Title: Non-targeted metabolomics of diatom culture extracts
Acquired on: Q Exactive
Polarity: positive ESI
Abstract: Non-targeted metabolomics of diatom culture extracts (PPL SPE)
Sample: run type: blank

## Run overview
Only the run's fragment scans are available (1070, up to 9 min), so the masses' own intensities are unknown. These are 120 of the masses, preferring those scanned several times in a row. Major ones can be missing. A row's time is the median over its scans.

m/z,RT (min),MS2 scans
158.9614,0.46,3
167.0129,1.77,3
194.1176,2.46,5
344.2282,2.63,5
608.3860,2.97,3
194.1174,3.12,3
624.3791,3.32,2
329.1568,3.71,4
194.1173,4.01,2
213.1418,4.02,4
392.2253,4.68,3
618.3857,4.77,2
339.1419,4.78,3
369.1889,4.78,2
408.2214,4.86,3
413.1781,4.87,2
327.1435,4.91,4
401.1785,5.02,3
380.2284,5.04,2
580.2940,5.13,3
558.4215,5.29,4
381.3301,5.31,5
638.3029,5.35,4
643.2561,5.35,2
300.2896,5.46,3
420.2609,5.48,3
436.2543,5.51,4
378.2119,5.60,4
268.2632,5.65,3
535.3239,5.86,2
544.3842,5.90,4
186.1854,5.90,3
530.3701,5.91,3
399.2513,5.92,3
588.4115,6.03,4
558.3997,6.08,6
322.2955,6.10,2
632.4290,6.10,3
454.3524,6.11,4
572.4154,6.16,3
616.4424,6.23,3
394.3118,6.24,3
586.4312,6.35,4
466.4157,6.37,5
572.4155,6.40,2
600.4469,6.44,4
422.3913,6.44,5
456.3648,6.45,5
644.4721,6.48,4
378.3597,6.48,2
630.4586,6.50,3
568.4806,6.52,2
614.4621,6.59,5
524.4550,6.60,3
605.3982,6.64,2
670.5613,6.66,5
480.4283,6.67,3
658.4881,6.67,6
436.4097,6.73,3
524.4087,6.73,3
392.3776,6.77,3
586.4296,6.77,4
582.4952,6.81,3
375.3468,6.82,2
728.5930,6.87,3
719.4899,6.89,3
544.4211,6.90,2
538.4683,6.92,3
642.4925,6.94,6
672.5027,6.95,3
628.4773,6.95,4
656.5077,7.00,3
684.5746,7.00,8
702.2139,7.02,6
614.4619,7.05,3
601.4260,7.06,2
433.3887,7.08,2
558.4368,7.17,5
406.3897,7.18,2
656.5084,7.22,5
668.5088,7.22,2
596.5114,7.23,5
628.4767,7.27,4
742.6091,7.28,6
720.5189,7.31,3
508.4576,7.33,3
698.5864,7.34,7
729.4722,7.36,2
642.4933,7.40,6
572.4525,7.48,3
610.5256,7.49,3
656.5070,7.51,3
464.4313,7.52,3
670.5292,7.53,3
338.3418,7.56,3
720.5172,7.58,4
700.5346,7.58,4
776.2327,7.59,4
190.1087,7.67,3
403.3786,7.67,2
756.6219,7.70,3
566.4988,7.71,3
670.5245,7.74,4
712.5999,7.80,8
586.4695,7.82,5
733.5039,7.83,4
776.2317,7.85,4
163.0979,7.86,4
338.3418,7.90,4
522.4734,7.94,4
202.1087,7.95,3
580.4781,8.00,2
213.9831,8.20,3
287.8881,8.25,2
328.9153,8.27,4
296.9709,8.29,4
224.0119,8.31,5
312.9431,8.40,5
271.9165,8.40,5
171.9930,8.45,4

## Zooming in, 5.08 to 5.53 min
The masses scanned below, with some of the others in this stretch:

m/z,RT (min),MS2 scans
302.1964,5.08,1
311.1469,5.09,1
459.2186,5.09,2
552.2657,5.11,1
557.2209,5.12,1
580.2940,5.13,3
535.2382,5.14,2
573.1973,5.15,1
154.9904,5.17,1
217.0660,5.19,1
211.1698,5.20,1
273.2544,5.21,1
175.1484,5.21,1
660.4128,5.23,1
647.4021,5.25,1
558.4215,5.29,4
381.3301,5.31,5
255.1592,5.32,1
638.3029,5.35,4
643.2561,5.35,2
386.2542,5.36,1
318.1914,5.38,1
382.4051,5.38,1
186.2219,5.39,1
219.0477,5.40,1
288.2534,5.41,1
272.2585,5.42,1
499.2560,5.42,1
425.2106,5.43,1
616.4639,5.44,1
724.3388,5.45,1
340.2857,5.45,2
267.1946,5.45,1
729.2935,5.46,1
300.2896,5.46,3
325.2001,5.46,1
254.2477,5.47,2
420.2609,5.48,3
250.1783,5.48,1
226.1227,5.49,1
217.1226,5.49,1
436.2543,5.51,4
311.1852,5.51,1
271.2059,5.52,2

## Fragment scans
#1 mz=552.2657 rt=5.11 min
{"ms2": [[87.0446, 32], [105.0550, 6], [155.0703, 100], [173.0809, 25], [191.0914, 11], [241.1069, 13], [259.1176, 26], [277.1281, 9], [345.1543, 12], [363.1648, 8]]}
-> Likely CC(O)CC(=O)OC(C)CC(=O)OC(C)CC(=O)OC(C)CC(=O)OC(C)CC(=O)OC(C)CC(=O)O (C24H38O13, [M+NH4]+). (p = 0.76).
Ranked candidates for C24H38O13 [M+NH4]+: 76% CC(O)CC(=O)OC(C)CC(=O)OC(C)CC(=O)OC(C)CC(=O)OC(C)CC(=O)OC(C)CC(=O)O | 24% something else

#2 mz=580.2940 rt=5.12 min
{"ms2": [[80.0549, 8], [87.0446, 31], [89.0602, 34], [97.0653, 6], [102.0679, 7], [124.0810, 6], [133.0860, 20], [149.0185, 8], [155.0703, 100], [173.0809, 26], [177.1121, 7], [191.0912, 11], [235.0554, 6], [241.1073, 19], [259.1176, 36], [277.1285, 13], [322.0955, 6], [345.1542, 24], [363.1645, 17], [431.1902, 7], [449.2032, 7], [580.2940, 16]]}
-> Likely formula C26H42O13 ([M+NH4]+, ion C26H46NO13+). (p = 0.95). Likely class: Carboxylic acids and derivatives.
Ranked candidates for C26H42O13 [M+NH4]+: 13% CCOC(=O)CC(C)OC(=O)CC(C)OC(=O)CC(C)OC(=O)CC(C)OC(=O)CC(C)OC(=O)CC(C)O (in silico) | 87% something else

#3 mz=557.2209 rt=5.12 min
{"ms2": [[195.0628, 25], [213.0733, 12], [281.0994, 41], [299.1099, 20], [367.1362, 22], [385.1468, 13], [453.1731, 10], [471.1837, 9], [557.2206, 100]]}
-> Elutes with scan 1, and together they fit one molecule, C24H38O13, as [M+NH4]+ there and [M+Na]+ here. Likely CC(O)CC(=O)OC(C)CC(=O)OC(C)CC(=O)OC(C)CC(=O)OC(C)CC(=O)OC(C)CC(=O)O (C24H38O13, [M+Na]+). (p = 0.79). Likely class: Carboxylic acids and derivatives.
Ranked candidates for C24H38O13 [M+Na]+: 79% CC(O)CC(=O)OC(C)CC(=O)OC(C)CC(=O)OC(C)CC(=O)OC(C)CC(=O)OC(C)CC(=O)O | 21% something else

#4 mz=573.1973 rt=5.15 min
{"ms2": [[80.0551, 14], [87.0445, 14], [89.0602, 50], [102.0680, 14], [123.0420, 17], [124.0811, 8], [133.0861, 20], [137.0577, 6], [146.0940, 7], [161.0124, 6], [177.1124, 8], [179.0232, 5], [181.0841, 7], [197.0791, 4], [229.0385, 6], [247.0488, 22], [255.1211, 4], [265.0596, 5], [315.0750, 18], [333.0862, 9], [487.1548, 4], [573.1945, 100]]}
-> Tentative composition C24H38KO13+. This ion alone may not settle the call.

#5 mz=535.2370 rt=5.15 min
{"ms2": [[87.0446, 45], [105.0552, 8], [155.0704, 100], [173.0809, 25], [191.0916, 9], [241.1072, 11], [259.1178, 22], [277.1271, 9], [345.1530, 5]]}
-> Appears at about the same time as scan 1, and together they fit one molecule, C24H38O13, as [M+NH4]+ there and [M+H]+ here. Likely CC(O)CC(=O)OC(C)CC(=O)OC(C)CC(=O)OC(C)CC(=O)OC(C)CC(=O)OC(C)CC(=O)O (C24H38O13, [M+H]+). (p = 0.72). Likely class: Carboxylic acids and derivatives.
Ranked candidates for C24H38O13 [M+H]+: 72% CC(O)CC(=O)OC(C)CC(=O)OC(C)CC(=O)OC(C)CC(=O)OC(C)CC(=O)OC(C)CC(=O)O | 28% something else

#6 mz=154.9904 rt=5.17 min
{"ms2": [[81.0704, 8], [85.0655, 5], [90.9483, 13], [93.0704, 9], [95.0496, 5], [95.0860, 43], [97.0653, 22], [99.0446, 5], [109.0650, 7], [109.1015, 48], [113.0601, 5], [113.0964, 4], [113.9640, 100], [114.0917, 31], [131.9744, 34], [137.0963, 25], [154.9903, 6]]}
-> Probably not a sample metabolite as such: iron adduct ion, FeC4H7N2O+. (p = 0.92)

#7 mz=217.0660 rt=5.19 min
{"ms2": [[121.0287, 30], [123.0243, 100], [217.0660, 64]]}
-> Tentatively 4-fluoro-4'-hydroxybenzophenone, O=C(c1ccc(O)cc1)c1ccc(F)cc1 (C13H9FO2, [M+H]+). (p = 0.53). Likely class: Benzene and substituted derivatives.
Ranked candidates for C13H9FO2 [M+H]+: 53% 4-fluoro-4'-hydroxybenzophenone, O=C(c1ccc(O)cc1)c1ccc(F)cc1 | 9% (3-fluorophenyl)-(4-hydroxyphenyl)methanone, O=C(c1ccc(O)cc1)c1cccc(F)c1 | 3% (2-fluorophenyl)-(4-hydroxyphenyl)methanone, O=C(c1ccc(O)cc1)c1ccccc1F | 35% something else

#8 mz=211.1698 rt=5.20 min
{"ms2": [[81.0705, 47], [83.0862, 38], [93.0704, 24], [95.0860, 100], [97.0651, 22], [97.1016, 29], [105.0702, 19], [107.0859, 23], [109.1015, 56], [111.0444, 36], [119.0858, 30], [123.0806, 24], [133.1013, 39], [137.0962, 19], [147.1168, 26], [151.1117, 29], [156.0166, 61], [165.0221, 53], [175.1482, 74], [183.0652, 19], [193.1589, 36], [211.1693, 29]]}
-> Tentative composition C13H23O2+. This ion alone may not settle the call. (p = 0.86)

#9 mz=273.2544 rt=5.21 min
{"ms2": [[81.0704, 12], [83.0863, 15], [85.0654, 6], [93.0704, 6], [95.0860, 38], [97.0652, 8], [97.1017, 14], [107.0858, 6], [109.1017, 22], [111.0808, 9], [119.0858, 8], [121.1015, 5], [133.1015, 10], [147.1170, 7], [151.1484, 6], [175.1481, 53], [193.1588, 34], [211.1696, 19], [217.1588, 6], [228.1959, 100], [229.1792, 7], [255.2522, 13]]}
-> Fragments with one fitting formula: 109.1017 C8H13+, 97.1017 C7H13+, 95.0860 C7H11+, 83.0863 C6H11+, 81.0704 C6H9+.

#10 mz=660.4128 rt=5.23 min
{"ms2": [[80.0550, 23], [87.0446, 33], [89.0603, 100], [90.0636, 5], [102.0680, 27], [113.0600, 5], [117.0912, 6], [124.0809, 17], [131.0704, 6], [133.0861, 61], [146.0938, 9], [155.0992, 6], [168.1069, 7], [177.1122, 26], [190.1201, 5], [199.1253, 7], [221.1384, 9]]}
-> Likely formula C30H58O14 ([M+NH4]+, ion C30H62NO14+). (p = 0.72)

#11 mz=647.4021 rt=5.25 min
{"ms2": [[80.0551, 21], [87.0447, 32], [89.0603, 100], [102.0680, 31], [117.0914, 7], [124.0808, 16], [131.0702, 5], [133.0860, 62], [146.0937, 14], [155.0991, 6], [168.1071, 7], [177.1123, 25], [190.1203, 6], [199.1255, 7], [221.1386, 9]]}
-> Fragments with one fitting formula: 89.0603 C4H9O2+, 87.0447 C4H7O2+.

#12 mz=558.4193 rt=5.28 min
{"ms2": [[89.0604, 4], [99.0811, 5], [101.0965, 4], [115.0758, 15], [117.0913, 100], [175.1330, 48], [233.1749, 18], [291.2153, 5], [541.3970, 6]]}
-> Tentatively PPG (9), CC(O)COC(C)COC(C)COC(C)COC(C)COC(C)COC(C)COC(C)COC(C)CO (C27H56O10, [M+NH4]+). (p = 0.67). Likely class: Organooxygen compounds.
Ranked candidates for C27H56O10 [M+NH4]+: 67% PPG (9), CC(O)COC(C)COC(C)COC(C)COC(C)COC(C)COC(C)COC(C)COC(C)CO | 33% something else

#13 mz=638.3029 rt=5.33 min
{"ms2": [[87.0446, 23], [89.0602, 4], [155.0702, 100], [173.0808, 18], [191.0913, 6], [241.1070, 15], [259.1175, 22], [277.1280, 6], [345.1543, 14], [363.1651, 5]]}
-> Likely CC(O)CC(=O)OC(C)CC(=O)OC(C)CC(=O)OC(C)CC(=O)OC(C)CC(=O)OC(C)CC(=O)OC(C)CC(=O)O (C28H44O15, [M+NH4]+). (p = 0.75). Likely class: Carboxylic acids and derivatives.
Ranked candidates for C28H44O15 [M+NH4]+: 75% CC(O)CC(=O)OC(C)CC(=O)OC(C)CC(=O)OC(C)CC(=O)OC(C)CC(=O)OC(C)CC(=O)OC(C)CC(=O)O | 25% something else

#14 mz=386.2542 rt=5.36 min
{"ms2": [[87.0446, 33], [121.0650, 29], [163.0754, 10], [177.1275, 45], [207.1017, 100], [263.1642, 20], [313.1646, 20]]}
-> Tentatively Cc1cc(CCC(=O)OCCOCCOCCO)cc(C(C)(C)C)c1O or a related isomer (C20H32O6, [M+NH4]+). (p = 0.53). Likely class: Benzene and substituted derivatives.
Ranked candidates for C20H32O6 [M+NH4]+: 47% Cc1cc(CCC(=O)OCCOCCOCCO)cc(C(C)(C)C)c1O | 53% something else

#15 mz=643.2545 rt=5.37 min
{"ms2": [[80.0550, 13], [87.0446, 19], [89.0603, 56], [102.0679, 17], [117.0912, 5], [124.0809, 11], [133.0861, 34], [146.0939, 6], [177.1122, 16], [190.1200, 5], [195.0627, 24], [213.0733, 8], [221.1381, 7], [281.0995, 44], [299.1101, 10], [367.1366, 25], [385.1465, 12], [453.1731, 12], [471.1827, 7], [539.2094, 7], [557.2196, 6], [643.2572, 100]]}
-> Elutes with scan 13, and together they fit one molecule, C28H44O15, as [M+NH4]+ there and [M+Na]+ here. Likely CC(O)CC(=O)OC(C)CC(=O)OC(C)CC(=O)OC(C)CC(=O)OC(C)CC(=O)OC(C)CC(=O)OC(C)CC(=O)O (C28H44O15, [M+Na]+). (p = 0.72). Likely class: Carboxylic acids and derivatives. This scan alone may not settle the call.
Ranked candidates for C28H44O15 [M+Na]+: 72% CC(O)CC(=O)OC(C)CC(=O)OC(C)CC(=O)OC(C)CC(=O)OC(C)CC(=O)OC(C)CC(=O)OC(C)CC(=O)O | 28% something else

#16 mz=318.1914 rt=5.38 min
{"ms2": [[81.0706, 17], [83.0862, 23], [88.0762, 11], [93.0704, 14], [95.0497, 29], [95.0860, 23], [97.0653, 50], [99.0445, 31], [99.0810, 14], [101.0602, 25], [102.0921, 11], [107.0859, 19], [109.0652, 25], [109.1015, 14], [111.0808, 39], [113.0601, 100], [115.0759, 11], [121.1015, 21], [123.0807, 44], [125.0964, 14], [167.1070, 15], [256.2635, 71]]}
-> Fragments with one fitting formula: 101.0602 C5H9O2+, 99.0445 C5H7O2+, 97.0653 C6H9O+, 95.0860 C7H11+, 95.0497 C6H7O+.

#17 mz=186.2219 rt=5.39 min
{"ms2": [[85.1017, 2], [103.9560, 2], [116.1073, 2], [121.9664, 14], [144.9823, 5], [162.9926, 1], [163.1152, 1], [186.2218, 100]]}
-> Tentative composition C12H28N+.

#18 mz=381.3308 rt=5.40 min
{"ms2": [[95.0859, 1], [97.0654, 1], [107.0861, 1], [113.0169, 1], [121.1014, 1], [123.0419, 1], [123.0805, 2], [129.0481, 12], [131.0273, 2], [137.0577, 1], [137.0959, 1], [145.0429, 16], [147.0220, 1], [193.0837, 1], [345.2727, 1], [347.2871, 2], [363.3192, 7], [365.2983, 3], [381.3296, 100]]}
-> Fragments with one fitting formula: 121.1014 C9H13+, 97.0654 C6H9O+.

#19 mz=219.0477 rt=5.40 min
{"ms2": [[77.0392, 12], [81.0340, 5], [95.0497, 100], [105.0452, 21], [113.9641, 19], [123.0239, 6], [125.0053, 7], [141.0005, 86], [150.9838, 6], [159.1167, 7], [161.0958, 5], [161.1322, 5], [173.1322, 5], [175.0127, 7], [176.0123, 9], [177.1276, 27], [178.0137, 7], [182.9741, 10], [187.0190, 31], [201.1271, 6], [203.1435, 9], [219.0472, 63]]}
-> Tentative composition C12H11O2S+. This spectrum alone may not be enough to confirm it. (p = 0.66)

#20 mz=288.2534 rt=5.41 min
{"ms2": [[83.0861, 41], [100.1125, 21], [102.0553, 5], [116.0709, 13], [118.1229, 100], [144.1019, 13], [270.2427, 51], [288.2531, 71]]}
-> Likely formula C16H33NO3 ([M+H]+, ion C16H34NO3+). (p = 1.00) Likely class: Fatty Acyls.

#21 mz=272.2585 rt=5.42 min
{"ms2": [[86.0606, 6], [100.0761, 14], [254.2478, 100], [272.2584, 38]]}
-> Likely formula C16H33NO2 ([M+H]+, ion C16H34NO2+). (p = 0.81).
Ranked candidates for C16H33NO2 [M+H]+: 11% CCCCCCCCCCCCN1CCOC(O)C1 (in silico) | 89% something else

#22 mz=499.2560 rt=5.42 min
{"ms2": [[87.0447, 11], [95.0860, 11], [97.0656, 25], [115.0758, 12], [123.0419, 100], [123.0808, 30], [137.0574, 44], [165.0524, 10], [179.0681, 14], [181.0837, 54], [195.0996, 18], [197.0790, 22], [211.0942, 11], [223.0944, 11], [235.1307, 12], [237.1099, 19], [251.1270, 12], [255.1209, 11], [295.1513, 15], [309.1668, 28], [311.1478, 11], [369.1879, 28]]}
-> Fragments with one fitting formula: 97.0656 C6H9O+, 95.0860 C7H11+, 87.0447 C4H7O2+.

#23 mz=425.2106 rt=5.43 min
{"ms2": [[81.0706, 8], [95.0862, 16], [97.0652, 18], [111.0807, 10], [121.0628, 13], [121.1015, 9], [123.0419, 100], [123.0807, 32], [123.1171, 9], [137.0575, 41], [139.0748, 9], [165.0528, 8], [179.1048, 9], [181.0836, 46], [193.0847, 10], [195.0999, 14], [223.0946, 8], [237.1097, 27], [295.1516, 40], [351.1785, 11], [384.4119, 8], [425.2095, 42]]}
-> Fragments with one fitting formula: 123.1171 C9H15+, 121.1015 C9H13+, 97.0652 C6H9O+, 95.0862 C7H11+, 81.0706 C6H9+.

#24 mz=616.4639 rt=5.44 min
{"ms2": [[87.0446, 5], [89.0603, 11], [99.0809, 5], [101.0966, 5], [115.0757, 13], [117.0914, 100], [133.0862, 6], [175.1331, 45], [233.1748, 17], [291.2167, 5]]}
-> PPG (10), CC(O)COC(C)COC(C)COC(C)COC(C)COC(C)COC(C)COC(C)COC(C)COC(C)CO or a close isomer (C30H62O11, [M+NH4]+). (p = 0.94). Likely class: Organooxygen compounds.
Ranked candidates for C30H62O11 [M+NH4]+: 48% PPG (10), CC(O)COC(C)COC(C)COC(C)COC(C)COC(C)COC(C)COC(C)COC(C)COC(C)CO | 10% CC(O)COC(C)COC(C)COC(C)COC(C)COCC(C)OCC(C)OCC(C)OCC(C)OCC(C)O | 42% something else

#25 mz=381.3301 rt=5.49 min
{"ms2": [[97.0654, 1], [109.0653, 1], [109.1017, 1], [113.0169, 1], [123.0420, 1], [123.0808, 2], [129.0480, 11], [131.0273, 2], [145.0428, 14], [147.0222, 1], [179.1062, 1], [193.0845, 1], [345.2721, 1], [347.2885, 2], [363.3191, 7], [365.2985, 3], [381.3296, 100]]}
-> Fragments with one fitting formula: 109.1017 C8H13+, 109.0653 C7H9O+, 97.0654 C6H9O+.

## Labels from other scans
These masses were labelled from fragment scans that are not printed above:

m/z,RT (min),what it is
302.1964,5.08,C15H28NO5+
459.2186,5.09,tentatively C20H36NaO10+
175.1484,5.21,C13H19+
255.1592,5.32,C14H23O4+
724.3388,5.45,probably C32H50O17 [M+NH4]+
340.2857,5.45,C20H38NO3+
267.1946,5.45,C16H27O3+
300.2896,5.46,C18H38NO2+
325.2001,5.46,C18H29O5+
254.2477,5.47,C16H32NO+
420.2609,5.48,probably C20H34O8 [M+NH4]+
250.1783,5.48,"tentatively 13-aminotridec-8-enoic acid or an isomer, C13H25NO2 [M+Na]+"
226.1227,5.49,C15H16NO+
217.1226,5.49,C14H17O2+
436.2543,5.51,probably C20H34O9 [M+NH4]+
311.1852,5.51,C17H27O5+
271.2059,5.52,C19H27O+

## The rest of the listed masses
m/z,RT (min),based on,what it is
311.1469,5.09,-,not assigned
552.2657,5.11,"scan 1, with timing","probably [M+NH4]+ of the molecule that gives 535.2382 (C24H38O13), usually a lab contaminant"
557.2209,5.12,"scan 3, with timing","probably [M+Na]+ of the molecule that gives 535.2382 (C24H38O13), usually a lab contaminant"
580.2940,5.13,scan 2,probably C26H42O13 [M+NH4]+
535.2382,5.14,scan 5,"likely CC(O)CC(=O)OC(C)CC(=O)OC(C)CC(=O)OC(C)CC(=O)OC(C)CC(=O)OC(C)CC(=O)O, C24H38O13 [M+H]+, usually a lab contaminant"
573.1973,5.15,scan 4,tentatively C24H38KO13+
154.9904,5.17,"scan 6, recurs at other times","probably an iron adduct ion (perhaps background, or a peak's tail)"
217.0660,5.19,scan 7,"tentatively 4-fluoro-4'-hydroxybenzophenone, C13H9FO2 [M+H]+"
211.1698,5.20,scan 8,tentatively C13H23O2+
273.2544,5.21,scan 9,not assigned
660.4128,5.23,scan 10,probably C30H58O14 [M+NH4]+
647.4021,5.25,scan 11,not assigned
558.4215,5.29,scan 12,"tentatively PPG (9), C27H56O10 [M+NH4]+, usually a lab contaminant"
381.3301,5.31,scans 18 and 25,not assigned
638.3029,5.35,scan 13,"likely CC(O)CC(=O)OC(C)CC(=O)OC(C)CC(=O)OC(C)CC(=O)OC(C)CC(=O)OC(C)CC(=O)OC(C)CC(=O)O, C28H44O15 [M+NH4]+, usually a lab contaminant"
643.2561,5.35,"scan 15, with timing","probably [M+Na]+ of the molecule that gives 638.3029 (C28H44O15), usually a lab contaminant"
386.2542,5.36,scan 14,"tentatively Cc1cc(CCC(=O)OCCOCCOCCO)cc(C(C)(C)C)c1O or an isomer, C20H32O6 [M+NH4]+, usually a lab contaminant"
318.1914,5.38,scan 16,not assigned
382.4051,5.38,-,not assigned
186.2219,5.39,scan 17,tentatively C12H28N+
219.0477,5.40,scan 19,tentatively C12H11O2S+
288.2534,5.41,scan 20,probably C16H33NO3 [M+H]+
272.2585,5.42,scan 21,probably C16H33NO2 [M+H]+
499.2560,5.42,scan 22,not assigned
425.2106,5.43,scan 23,not assigned
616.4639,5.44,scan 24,"PPG (10) or an isomer, C30H62O11 [M+NH4]+, usually a lab contaminant"
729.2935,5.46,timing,probably [M+Na]+ of the molecule that gives 724.3388 (C32H50O17)

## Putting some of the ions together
- At 5.14 min, 3 masses probably come from one molecule, likely CC(O)CC(=O)OC(C)CC(=O)OC(C)CC(=O)OC(C)CC(=O)OC(C)CC(=O)OC(C)CC(=O)O (C24H38O13), usually a lab contaminant: 535.2382 [M+H]+, 557.2209 [M+Na]+ and 552.2657 [M+NH4]+.
- At 5.35 min, 2 masses probably come from one molecule, likely CC(O)CC(=O)OC(C)CC(=O)OC(C)CC(=O)OC(C)CC(=O)OC(C)CC(=O)OC(C)CC(=O)OC(C)CC(=O)O (C28H44O15), usually a lab contaminant: 638.3029 [M+NH4]+ and 643.2561 [M+Na]+.
- At 5.45 min, 2 masses probably come from one molecule, C32H50O17: 724.3388 [M+NH4]+ and 729.2935 [M+Na]+.